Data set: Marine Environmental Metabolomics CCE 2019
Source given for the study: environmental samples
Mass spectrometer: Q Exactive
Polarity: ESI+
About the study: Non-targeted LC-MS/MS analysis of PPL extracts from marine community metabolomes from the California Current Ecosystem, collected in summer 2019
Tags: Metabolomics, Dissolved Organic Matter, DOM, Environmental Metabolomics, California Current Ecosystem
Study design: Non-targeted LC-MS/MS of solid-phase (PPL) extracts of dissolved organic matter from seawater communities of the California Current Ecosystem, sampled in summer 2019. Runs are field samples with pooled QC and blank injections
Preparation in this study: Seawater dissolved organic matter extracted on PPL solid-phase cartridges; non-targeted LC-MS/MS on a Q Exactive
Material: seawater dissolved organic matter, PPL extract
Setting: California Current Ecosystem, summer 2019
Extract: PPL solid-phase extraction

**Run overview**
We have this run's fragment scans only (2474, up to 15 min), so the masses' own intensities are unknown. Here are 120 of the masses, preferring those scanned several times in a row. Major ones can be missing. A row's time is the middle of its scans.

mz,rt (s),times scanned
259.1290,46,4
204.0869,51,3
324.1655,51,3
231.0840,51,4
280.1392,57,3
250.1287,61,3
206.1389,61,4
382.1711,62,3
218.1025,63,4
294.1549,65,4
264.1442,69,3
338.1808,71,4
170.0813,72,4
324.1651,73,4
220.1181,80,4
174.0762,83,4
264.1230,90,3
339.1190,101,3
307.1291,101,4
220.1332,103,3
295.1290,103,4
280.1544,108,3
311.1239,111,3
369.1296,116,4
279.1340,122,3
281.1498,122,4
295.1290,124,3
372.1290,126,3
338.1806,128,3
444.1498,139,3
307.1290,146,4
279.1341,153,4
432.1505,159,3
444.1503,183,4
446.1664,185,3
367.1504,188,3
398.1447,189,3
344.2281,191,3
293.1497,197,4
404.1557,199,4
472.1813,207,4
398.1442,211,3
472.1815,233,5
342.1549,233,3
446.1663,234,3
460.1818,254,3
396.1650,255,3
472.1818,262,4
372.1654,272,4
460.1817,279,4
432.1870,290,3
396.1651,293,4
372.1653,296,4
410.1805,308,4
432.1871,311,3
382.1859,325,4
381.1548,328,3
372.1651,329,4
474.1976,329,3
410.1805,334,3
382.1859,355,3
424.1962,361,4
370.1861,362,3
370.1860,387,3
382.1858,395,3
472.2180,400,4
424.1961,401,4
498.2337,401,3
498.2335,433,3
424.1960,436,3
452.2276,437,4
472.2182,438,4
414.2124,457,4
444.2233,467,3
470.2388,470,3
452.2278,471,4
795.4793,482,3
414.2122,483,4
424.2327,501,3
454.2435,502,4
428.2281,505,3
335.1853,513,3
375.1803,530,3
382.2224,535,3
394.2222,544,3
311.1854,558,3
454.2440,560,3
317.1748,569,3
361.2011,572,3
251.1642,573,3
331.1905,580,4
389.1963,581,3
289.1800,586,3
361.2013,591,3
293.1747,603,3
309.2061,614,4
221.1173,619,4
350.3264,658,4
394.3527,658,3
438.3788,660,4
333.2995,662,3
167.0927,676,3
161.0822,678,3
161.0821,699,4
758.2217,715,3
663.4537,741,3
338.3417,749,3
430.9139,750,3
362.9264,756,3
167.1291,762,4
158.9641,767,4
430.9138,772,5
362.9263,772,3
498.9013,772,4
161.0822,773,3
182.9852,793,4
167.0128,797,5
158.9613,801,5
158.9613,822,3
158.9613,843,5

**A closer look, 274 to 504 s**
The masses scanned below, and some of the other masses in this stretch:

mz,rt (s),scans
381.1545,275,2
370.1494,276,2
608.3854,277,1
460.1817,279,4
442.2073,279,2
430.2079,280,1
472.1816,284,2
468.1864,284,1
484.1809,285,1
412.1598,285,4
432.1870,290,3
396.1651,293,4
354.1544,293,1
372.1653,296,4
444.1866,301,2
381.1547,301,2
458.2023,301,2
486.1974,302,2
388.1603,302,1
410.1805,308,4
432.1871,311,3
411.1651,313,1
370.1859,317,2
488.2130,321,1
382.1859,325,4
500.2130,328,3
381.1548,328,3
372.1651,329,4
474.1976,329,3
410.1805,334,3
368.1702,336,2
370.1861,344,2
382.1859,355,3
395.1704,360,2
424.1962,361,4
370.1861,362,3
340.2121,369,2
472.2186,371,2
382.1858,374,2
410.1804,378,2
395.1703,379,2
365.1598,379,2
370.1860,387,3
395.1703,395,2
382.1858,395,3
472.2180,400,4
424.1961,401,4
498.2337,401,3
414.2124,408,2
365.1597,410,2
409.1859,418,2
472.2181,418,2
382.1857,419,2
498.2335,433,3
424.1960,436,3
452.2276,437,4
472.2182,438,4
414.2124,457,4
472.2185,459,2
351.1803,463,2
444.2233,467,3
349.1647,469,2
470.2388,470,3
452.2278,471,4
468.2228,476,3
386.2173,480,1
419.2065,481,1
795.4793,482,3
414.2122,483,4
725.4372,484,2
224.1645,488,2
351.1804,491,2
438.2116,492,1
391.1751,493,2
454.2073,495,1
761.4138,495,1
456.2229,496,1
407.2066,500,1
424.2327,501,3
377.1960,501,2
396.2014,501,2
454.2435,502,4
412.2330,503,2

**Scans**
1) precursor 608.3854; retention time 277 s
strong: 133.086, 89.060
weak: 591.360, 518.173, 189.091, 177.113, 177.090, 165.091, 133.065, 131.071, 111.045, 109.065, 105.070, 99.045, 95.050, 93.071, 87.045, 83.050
Likely HO-PEG13-OH, OCCOCCOCCOCCOCCOCCOCCOCCOCCOCCOCCOCCOCCO (C26H54O14, [M+NH4]+).
Assigned peaks: 591.360 C26H55O14+ (NH3 lost); 189.091 C12H13O2+; 177.113 C8H17O4+ from *CCOCCOCCOCCO; 133.086 C6H13O3+ from *CCOCCOCCO; 131.071 C6H11O3+; 111.045 C6H7O2+; 105.070 C8H9+; 95.050 C6H7O+; 93.071 C7H9+; 89.060 C4H9O2+ from *CCOCCO; 87.045 C4H7O2+; 83.050 C5H7O+
Candidates for C26H54O14 [M+NH4]+, with the chance of each: HO-PEG13-OH, OCCOCCOCCOCCOCCOCCOCCOCCOCCOCCOCCOCCOCCO, p=80%; something else, p=20%

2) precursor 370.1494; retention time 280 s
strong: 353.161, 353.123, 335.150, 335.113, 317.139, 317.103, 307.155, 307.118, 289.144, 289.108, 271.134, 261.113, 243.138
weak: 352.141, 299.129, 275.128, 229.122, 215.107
Ion formula C17H24NO8+; adduct and structure open.
Assigned peaks: 353.123 C17H21O8+ (NH3 lost); 352.141 C17H22NO7+ (H2O lost); 335.113 C17H19O7+ (H2O + NH3 lost); 317.103 C17H17O6+ (2 H2O + NH3 lost); 307.118 C16H19O6+ (CH5NO2 lost); 289.108 C16H17O5+; 275.128 C16H19O4+ (CH5NO4 lost); 261.113 C15H17O4+ (C2H7NO4 lost); 243.138 C16H19O2+ (CH5NO6 lost); 215.107 C14H15O2+ (C3H9NO6 lost)

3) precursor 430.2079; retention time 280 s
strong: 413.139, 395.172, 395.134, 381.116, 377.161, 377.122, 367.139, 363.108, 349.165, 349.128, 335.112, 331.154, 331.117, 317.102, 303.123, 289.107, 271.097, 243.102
Likely formula C20H28O9 ([M+NH4]+, ion C20H32NO9+).
Assigned peaks: 395.172 C20H27O8+ (H2O + NH3 lost); 377.161 C20H25O7+ (2 H2O + NH3 lost); 367.139 C18H23O8+; 349.165 C19H25O6+; 349.128 C18H21O7+; 331.154 C19H23O5+; 331.117 C18H19O6+; 317.102 C17H17O6+; 303.123 C17H19O5+

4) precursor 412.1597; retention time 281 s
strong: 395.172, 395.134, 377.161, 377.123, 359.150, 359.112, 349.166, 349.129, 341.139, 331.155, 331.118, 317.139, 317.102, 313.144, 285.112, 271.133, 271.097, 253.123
Likely formula C19H22O9 ([M+NH4]+, ion C19H26NO9+).
Assigned peaks: 395.134 C19H23O9+ (NH3 lost); 349.129 C18H21O7+ (CH5NO2 lost); 331.118 C18H19O6+; 317.139 C18H21O5+ (CH5NO4 lost); 317.102 C17H17O6+; 285.112 C17H17O4+; 271.133 C17H19O3+ (C2H7NO6 lost); 271.097 C16H15O4+; 253.123 C17H17O2+

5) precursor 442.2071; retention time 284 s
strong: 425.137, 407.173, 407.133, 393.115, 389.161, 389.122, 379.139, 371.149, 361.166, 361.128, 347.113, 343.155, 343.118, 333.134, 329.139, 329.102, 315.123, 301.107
Likely formula C21H28O9 ([M+NH4]+, ion C21H32NO9+).
Assigned peaks: 407.173 C21H27O8+ (H2O + NH3 lost); 389.161 C21H25O7+ (2 H2O + NH3 lost); 379.139 C19H23O8+; 371.149 C21H23O6+; 361.166 C20H25O6+; 361.128 C19H21O7+; 347.113 C18H19O7+; 343.155 C20H23O5+; 343.118 C19H19O6+; 333.134 C18H21O6+; 329.139 C19H21O5+; 329.102 C18H17O6+; 315.123 C18H19O5+

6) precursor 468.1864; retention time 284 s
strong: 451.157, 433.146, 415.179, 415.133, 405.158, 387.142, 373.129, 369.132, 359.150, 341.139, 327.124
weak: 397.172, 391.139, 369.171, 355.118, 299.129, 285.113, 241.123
Best ion formula, uncertain: C22H30NO10+.
Assigned peaks: 405.158 C21H25O8+ (CH5NO2 lost); 391.139 C20H23O8+ (C2H7NO2 lost); 373.129 C20H21O7+; 359.150 C20H23O6+ (C2H7NO4 lost); 355.118 C20H19O6+; 341.139 C20H21O5+; 327.124 C19H19O5+; 299.129 C18H19O4+ (C4H11NO6 lost); 285.113 C17H17O4+ (C5H13NO6 lost); 241.123 C16H17O2+

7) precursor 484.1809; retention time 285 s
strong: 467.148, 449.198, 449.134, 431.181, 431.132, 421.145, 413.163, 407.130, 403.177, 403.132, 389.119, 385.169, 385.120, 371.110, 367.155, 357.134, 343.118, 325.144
Best ion formula, uncertain: C22H30NO11+. This scan alone may not settle the call.

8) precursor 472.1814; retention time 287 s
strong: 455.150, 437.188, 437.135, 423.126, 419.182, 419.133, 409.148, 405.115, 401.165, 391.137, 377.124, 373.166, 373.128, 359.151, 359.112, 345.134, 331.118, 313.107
Likely formula C21H26O11 ([M+NH4]+, ion C21H30NO11+).

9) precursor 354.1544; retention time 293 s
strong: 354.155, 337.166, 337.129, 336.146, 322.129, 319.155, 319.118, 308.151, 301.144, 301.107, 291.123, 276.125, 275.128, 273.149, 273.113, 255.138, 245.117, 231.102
Ion formula C17H24NO7+; adduct and structure open.
Assigned peaks: 354.155 C17H24NO7+ precursor; 337.129 C17H21O7+ (NH3 lost); 336.146 C17H22NO6+ (H2O lost); 322.129 C16H20NO6+ (CH4O lost); 319.118 C17H19O6+ (H2O + NH3 lost); 308.151 C16H22NO5+ (CH2O2 lost); 301.107 C17H17O5+ (2 H2O + NH3 lost); 291.123 C16H19O5+ (CH5NO2 lost); 276.125 C15H18NO4+ (C2H6O3 lost); 275.128 C16H19O4+ (CH5NO3 lost); 273.113 C16H17O4+; 245.117 C15H17O3+ (C2H7NO4 lost); 231.102 C14H15O3+ (C3H9NO4 lost)

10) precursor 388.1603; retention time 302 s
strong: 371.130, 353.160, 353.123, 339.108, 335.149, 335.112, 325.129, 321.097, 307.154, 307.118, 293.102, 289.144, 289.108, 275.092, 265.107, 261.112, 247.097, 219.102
Likely formula C17H22O9 ([M+NH4]+, ion C17H26NO9+).
Assigned peaks: 339.108 C16H19O8+; 325.129 C16H21O7+ (CH5NO2 lost); 321.097 C16H17O7+; 307.118 C16H19O6+; 293.102 C15H17O6+; 289.108 C16H17O5+; 275.092 C15H15O5+; 265.107 C14H17O5+ (C3H9NO4 lost); 261.112 C15H17O4+; 247.097 C14H15O4+; 219.102 C13H15O3+ (C4H11NO6 lost)

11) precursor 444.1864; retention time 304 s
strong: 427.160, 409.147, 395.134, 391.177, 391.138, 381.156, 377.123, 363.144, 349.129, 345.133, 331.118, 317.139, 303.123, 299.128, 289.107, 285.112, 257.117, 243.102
Likely formula C20H26O10 ([M+NH4]+, ion C20H30NO10+).
Assigned peaks: 427.160 C20H27O10+ (NH3 lost); 395.134 C19H23O9+; 381.156 C19H25O8+ (CH5NO2 lost); 377.123 C19H21O8+; 363.144 C19H23O7+; 349.129 C18H21O7+; 345.133 C19H21O6+; 331.118 C18H19O6+; 317.139 C18H21O5+; 303.123 C17H19O5+; 299.128 C18H19O4+; 285.112 C17H17O4+; 243.102 C15H15O3+

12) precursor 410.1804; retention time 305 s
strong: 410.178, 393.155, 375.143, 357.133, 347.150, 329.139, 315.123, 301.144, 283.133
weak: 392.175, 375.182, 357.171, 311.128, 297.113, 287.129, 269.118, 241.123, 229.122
Likely formula C20H24O8 ([M+NH4]+, ion C20H28NO8+).
Assigned peaks: 410.178 C20H28NO8+ precursor; 393.155 C20H25O8+ (NH3 lost); 357.133 C20H21O6+ (2 H2O + NH3 lost); 347.150 C19H23O6+ (CH5NO2 lost); 329.139 C19H21O5+; 315.123 C18H19O5+; 311.128 C19H19O4+; 301.144 C18H21O4+ (C2H7NO4 lost); 297.113 C18H17O4+; 287.129 C17H19O4+ (C3H9NO4 lost); 283.133 C18H19O3+; 269.118 C17H17O3+; 241.123 C16H17O2+ (C4H11NO6 lost); 229.122 C15H17O2+ (C5H11NO6 lost)

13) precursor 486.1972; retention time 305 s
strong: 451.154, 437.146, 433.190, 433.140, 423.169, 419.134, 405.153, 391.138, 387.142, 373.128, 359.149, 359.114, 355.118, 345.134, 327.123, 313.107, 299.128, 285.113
Ion formula C22H32NO11+; adduct and structure open. This scan alone may not settle the call.

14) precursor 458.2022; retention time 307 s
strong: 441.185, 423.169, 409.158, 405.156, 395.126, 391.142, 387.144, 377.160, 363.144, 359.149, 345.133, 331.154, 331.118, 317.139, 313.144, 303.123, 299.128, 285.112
Ion formula C21H32NO10+; adduct and structure open.
Assigned peaks: 405.156 C21H25O8+ (2 H2O + NH3 lost); 391.142 C20H23O8+; 387.144 C21H23O7+; 377.160 C20H25O7+; 363.144 C19H23O7+; 359.149 C20H23O6+; 345.133 C19H21O6+; 331.154 C19H23O5+; 331.118 C18H19O6+; 317.139 C18H21O5+; 313.144 C19H21O4+; 299.128 C18H19O4+

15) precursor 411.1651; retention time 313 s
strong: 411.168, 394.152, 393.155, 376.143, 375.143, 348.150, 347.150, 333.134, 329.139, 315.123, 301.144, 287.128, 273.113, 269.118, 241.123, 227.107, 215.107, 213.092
Best ion formula, uncertain: C20H27O9+.
Assigned peaks: 411.168 C20H27O9+ precursor; 393.155 C20H25O8+ (H2O lost); 347.150 C19H23O6+ (CH2O2 + H2O lost); 333.134 C18H21O6+ (C2H6O3 lost); 329.139 C19H21O5+; 315.123 C18H19O5+; 301.144 C18H21O4+ (C2H6O5 lost); 287.128 C17H19O4+ (C3H8O5 lost); 273.113 C16H17O4+ (C4H10O5 lost); 269.118 C17H17O3+; 241.123 C16H17O2+ (C4H10O7 lost); 227.107 C15H15O2+ (C5H12O7 lost); 215.107 C14H15O2+ (C6H12O7 lost); 213.092 C14H13O2+ (C6H14O7 lost)

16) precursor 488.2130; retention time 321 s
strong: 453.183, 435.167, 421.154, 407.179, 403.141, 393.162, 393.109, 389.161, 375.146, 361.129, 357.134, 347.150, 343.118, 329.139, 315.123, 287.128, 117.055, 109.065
Ion formula C22H34NO11+; adduct and structure open.
Assigned peaks: 435.167 C22H27O9+ (2 H2O + NH3 lost); 407.179 C17H29NO10+•; 403.141 C21H23O8+; 389.161 C21H25O7+; 375.146 C20H23O7+; 361.129 C19H21O7+; 357.134 C20H21O6+; 347.150 C19H23O6+; 343.118 C19H19O6+; 329.139 C19H21O5+; 117.055 C5H9O3+; 109.065 C7H9O+

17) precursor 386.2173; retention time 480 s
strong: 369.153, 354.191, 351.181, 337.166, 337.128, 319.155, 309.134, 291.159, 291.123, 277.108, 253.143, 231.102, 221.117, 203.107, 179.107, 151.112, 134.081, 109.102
Best ion formula, uncertain: C19H32NO7+.
Assigned peaks: 354.191 C18H28NO6+ (CH4O lost); 351.181 C19H27O6+ (H2O + NH3 lost); 337.166 C18H25O6+; 319.155 C18H23O5+; 309.134 C16H21O6+; 291.159 C17H23O4+; 291.123 C16H19O5+; 253.143 C14H21O4+ (C5H11NO3 lost); 221.117 C13H17O3+ (C6H15NO4 lost); 203.107 C13H15O2+; 179.107 C11H15O2+; 151.112 C10H15O+; 134.081 C5H12NO3+; 109.102 C8H13+

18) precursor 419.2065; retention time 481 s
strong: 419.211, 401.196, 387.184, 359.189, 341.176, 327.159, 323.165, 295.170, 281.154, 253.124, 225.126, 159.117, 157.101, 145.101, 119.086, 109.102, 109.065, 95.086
Ion formula C23H31O7+; adduct and structure open.
Assigned peaks: 419.211 C23H31O7+ precursor; 341.176 C21H25O4+ (C2H6O3 lost); 327.159 C20H23O4+ (C3H8O3 lost); 323.165 C21H23O3+; 295.170 C20H23O2+ (C3H8O5 lost); 281.154 C19H21O2+ (C4H10O5 lost); 253.124 C17H17O2+ (C6H14O5 lost); 159.117 C12H15+; 157.101 C12H13+; 145.101 C11H13+; 119.086 C9H11+; 109.102 C8H13+; 109.065 C7H9O+; 95.086 C7H11+

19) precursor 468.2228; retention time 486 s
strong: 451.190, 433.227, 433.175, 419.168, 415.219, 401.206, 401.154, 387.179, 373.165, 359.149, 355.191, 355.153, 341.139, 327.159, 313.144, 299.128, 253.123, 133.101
Ion formula C23H34NO9+; adduct and structure open.
Assigned peaks: 401.206 C19H31NO8+•; 373.165 C21H25O6+; 359.149 C20H23O6+; 355.191 C22H27O4+; 341.139 C20H21O5+; 327.159 C20H23O4+; 253.123 C17H17O2+; 133.101 C10H13+

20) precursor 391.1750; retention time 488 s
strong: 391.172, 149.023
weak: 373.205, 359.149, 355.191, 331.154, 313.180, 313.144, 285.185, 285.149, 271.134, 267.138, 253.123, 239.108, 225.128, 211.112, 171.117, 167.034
Likely formula C21H26O7 ([M+H]+, ion C21H27O7+).
Assigned peaks: 359.149 C20H23O6+ (CH4O lost); 331.154 C19H23O5+ (C2H4O2 lost); 313.180 C20H25O3+ (CH2O4 lost); 313.144 C19H21O4+ (C2H6O3 lost); 285.185 C19H25O2+ (C2H2O5 lost); 285.149 C18H21O3+ (C3H6O4 lost); 271.134 C17H19O3+ (C4H8O4 lost); 267.138 C18H19O2+ (C3H8O5 lost); 253.123 C17H17O2+ (C4H10O5 lost); 239.108 C16H15O2+ (C5H12O5 lost); 225.128 C16H17O+ (C5H10O6 lost); 211.112 C15H15O+ (C6H12O6 lost); 171.117 C13H15+; 167.034 C8H7O4+; 149.023 C8H5O3+

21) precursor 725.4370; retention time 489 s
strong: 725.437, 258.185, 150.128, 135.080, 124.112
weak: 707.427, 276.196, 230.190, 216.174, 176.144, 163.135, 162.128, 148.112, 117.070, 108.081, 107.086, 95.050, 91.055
By mass alone: 162.128 C11H16N+, 150.128 C10H16N+, 148.112 C10H14N+, 124.112 C8H14N+, 107.086 C8H11+. Candidate ion formulas, none certain: C41H61N2O9+ 0.45.

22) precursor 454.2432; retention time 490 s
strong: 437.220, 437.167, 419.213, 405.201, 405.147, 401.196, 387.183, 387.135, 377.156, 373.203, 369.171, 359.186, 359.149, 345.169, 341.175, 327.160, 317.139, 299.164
Likely formula C23H32O8 ([M+NH4]+, ion C23H36NO8+).

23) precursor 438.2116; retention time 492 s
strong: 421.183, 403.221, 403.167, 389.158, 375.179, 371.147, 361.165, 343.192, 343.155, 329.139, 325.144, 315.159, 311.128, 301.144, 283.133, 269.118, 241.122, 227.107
Likely formula C22H28O8 ([M+NH4]+, ion C22H32NO8+).
Assigned peaks: 361.165 C20H25O6+ (C2H7NO2 lost); 343.192 C21H27O4+ (CH5NO4 lost); 343.155 C20H23O5+; 329.139 C19H21O5+; 325.144 C20H21O4+; 315.159 C19H23O4+ (C3H9NO4 lost); 311.128 C19H19O4+; 301.144 C18H21O4+ (C4H11NO4 lost); 241.122 C16H17O2+ (C6H15NO6 lost); 227.107 C15H15O2+

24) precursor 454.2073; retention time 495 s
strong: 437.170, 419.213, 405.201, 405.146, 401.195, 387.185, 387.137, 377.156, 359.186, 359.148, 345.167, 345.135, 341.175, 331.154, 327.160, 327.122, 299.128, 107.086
Likely formula C22H28O9 ([M+NH4]+, ion C22H32NO9+).
Assigned peaks: 359.186 C21H27O5+ (CH5NO4 lost); 345.135 C19H21O6+; 341.175 C21H25O4+; 331.154 C19H23O5+ (C3H9NO4 lost); 327.160 C20H23O4+; 107.086 C8H11+

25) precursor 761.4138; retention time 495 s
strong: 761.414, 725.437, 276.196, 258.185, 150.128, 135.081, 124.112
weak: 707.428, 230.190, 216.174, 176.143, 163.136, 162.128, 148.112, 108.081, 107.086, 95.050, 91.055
Mass differences fit HCl to 725.437. By mass alone: 162.128 C11H16N+, 150.128 C10H16N+, 148.112 C10H14N+, 124.112 C8H14N+, 107.086 C8H11+, 91.055 C7H7+.

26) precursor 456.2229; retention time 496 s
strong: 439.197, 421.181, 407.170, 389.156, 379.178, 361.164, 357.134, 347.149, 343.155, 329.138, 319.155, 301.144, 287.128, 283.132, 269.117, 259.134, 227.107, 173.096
Ion formula C22H34NO9+; adduct and structure open.
Assigned peaks: 439.197 C22H31O9+ (NH3 lost); 361.164 C20H25O6+; 357.134 C20H21O6+; 347.149 C19H23O6+; 343.155 C20H23O5+; 329.138 C19H21O5+; 319.155 C18H23O5+ (C4H11NO4 lost); 259.134 C16H19O3+ (C6H15NO6 lost); 227.107 C15H15O2+

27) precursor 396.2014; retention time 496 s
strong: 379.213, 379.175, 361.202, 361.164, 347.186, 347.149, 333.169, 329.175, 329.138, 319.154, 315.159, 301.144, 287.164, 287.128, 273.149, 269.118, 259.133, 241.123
Likely formula C20H26O7 ([M+NH4]+, ion C20H30NO7+).
Assigned peaks: 347.149 C19H23O6+; 329.138 C19H21O5+; 319.154 C18H23O5+ (C2H7NO2 lost); 315.159 C19H23O4+; 301.144 C18H21O4+; 287.164 C18H23O3+ (C2H7NO4 lost); 287.128 C17H19O4+; 273.149 C17H21O3+ (C3H9NO4 lost); 269.118 C17H17O3+; 259.133 C16H19O3+ (C4H11NO4 lost)

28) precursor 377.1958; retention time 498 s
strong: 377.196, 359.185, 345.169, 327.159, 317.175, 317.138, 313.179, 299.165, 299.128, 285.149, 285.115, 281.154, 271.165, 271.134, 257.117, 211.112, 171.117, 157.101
Likely formula C21H28O6 ([M+H]+, ion C21H29O6+).
Assigned peaks: 377.196 C21H29O6+ precursor; 327.159 C20H23O4+; 317.175 C19H25O4+ (C2H4O2 lost); 317.138 C18H21O5+ (C3H8O lost); 299.165 C19H23O3+ (C2H6O3 lost); 299.128 C18H19O4+; 285.149 C18H21O3+ (C3H8O3 lost); 281.154 C19H21O2+; 271.134 C17H19O3+ (C4H10O3 lost); 257.117 C16H17O3+ (C5H12O3 lost); 211.112 C15H15O+ (C6H14O5 lost); 171.117 C13H15+; 157.101 C12H13+

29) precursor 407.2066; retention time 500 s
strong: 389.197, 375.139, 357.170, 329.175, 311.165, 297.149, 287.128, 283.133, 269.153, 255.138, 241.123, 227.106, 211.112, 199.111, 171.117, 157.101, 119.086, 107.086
Likely formula C22H30O7 ([M+H]+, ion C22H31O7+).
Assigned peaks: 389.197 C22H29O6+ (H2O lost); 357.170 C21H25O5+; 329.175 C20H25O4+ (C2H6O3 lost); 311.165 C20H23O3+; 297.149 C19H21O3+; 287.128 C17H19O4+ (C5H12O3 lost); 255.138 C17H19O2+ (C5H12O5 lost); 241.123 C16H17O2+ (C6H14O5 lost); 211.112 C15H15O+ (C7H16O6 lost); 171.117 C13H15+; 157.101 C12H13+; 119.086 C9H11+; 107.086 C8H11+

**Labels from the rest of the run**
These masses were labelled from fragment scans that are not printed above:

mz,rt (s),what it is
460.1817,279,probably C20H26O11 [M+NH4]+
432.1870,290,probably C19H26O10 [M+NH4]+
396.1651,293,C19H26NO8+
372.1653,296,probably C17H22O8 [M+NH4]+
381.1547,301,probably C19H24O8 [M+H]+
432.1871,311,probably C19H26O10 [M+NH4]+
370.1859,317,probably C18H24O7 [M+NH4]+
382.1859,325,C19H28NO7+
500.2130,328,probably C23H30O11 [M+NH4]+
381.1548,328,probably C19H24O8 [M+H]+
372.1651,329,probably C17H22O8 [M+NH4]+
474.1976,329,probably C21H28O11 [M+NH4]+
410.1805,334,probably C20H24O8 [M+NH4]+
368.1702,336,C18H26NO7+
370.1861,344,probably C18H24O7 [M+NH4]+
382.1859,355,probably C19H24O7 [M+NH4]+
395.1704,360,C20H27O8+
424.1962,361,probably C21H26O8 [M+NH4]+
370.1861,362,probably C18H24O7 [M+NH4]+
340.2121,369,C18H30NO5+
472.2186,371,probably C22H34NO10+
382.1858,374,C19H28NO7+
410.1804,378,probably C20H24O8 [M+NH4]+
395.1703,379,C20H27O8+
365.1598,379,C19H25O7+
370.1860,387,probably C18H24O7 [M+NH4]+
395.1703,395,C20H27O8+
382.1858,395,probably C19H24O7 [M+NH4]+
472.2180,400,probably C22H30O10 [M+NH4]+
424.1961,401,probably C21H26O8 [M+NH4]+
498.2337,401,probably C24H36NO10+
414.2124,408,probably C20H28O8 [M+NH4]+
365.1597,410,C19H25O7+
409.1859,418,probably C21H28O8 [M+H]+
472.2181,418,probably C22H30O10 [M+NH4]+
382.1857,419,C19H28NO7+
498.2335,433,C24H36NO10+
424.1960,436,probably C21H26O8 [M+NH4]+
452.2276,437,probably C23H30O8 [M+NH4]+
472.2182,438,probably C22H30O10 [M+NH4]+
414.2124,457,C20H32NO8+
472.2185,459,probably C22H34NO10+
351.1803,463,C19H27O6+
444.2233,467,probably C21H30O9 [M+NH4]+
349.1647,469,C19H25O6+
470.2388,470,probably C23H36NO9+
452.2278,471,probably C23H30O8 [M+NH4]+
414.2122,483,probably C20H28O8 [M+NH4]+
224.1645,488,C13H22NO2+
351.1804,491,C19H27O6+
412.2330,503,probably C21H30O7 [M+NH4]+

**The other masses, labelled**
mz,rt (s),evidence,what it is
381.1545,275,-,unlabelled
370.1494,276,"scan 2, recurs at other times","C17H24NO8+ (perhaps background, or a peak's tail)"
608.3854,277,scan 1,"likely HO-PEG13-OH, C26H54O14 [M+NH4]+, usually a lab contaminant"
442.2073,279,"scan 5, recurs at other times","probably C21H28O9 [M+NH4]+ (perhaps background, or a peak's tail)"
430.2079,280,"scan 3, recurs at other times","probably C20H28O9 [M+NH4]+ (perhaps background, or a peak's tail)"
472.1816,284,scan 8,probably C21H26O11 [M+NH4]+
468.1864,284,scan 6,tentatively C22H30NO10+
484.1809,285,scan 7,tentatively C22H30NO11+
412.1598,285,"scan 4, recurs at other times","probably C19H22O9 [M+NH4]+ (perhaps background, or a peak's tail)"
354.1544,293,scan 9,C17H24NO7+
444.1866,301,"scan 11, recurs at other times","probably C20H26O10 [M+NH4]+ (perhaps background, or a peak's tail)"
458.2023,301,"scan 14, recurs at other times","C21H32NO10+ (perhaps background, or a peak's tail)"
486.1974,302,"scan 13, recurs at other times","probably C22H32NO11+ (perhaps background, or a peak's tail)"
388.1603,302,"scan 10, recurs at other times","probably C17H22O9 [M+NH4]+ (perhaps background, or a peak's tail)"
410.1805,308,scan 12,probably C20H24O8 [M+NH4]+
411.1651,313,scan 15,tentatively C20H27O9+
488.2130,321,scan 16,C22H34NO11+
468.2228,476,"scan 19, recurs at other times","C23H34NO9+ (perhaps background, or a peak's tail)"
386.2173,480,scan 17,tentatively C19H32NO7+
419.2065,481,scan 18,C23H31O7+
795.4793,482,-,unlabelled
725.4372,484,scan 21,unlabelled
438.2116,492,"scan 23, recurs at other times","probably C22H28O8 [M+NH4]+ (perhaps background, or a peak's tail)"
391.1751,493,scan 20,probably C21H26O7 [M+H]+
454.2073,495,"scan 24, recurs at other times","probably C22H28O9 [M+NH4]+ (perhaps background, or a peak's tail)"
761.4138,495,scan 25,unlabelled
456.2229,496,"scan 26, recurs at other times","C22H34NO9+ (perhaps background, or a peak's tail)"
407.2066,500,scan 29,probably C22H30O7 [M+H]+
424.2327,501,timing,probably [M+NH4]+ of the molecule that gives 407.2066 (C22H30O7)
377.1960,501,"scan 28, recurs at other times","probably C21H28O6 [M+H]+ (perhaps background, or a peak's tail)"
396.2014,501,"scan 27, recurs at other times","probably C20H26O7 [M+NH4]+ (perhaps background, or a peak's tail)"
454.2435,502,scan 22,probably C23H32O8 [M+NH4]+

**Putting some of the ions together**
- At 500 s, 2 masses probably come from one molecule, C22H30O7: 407.2066 [M+H]+ and 424.2327 [M+NH4]+.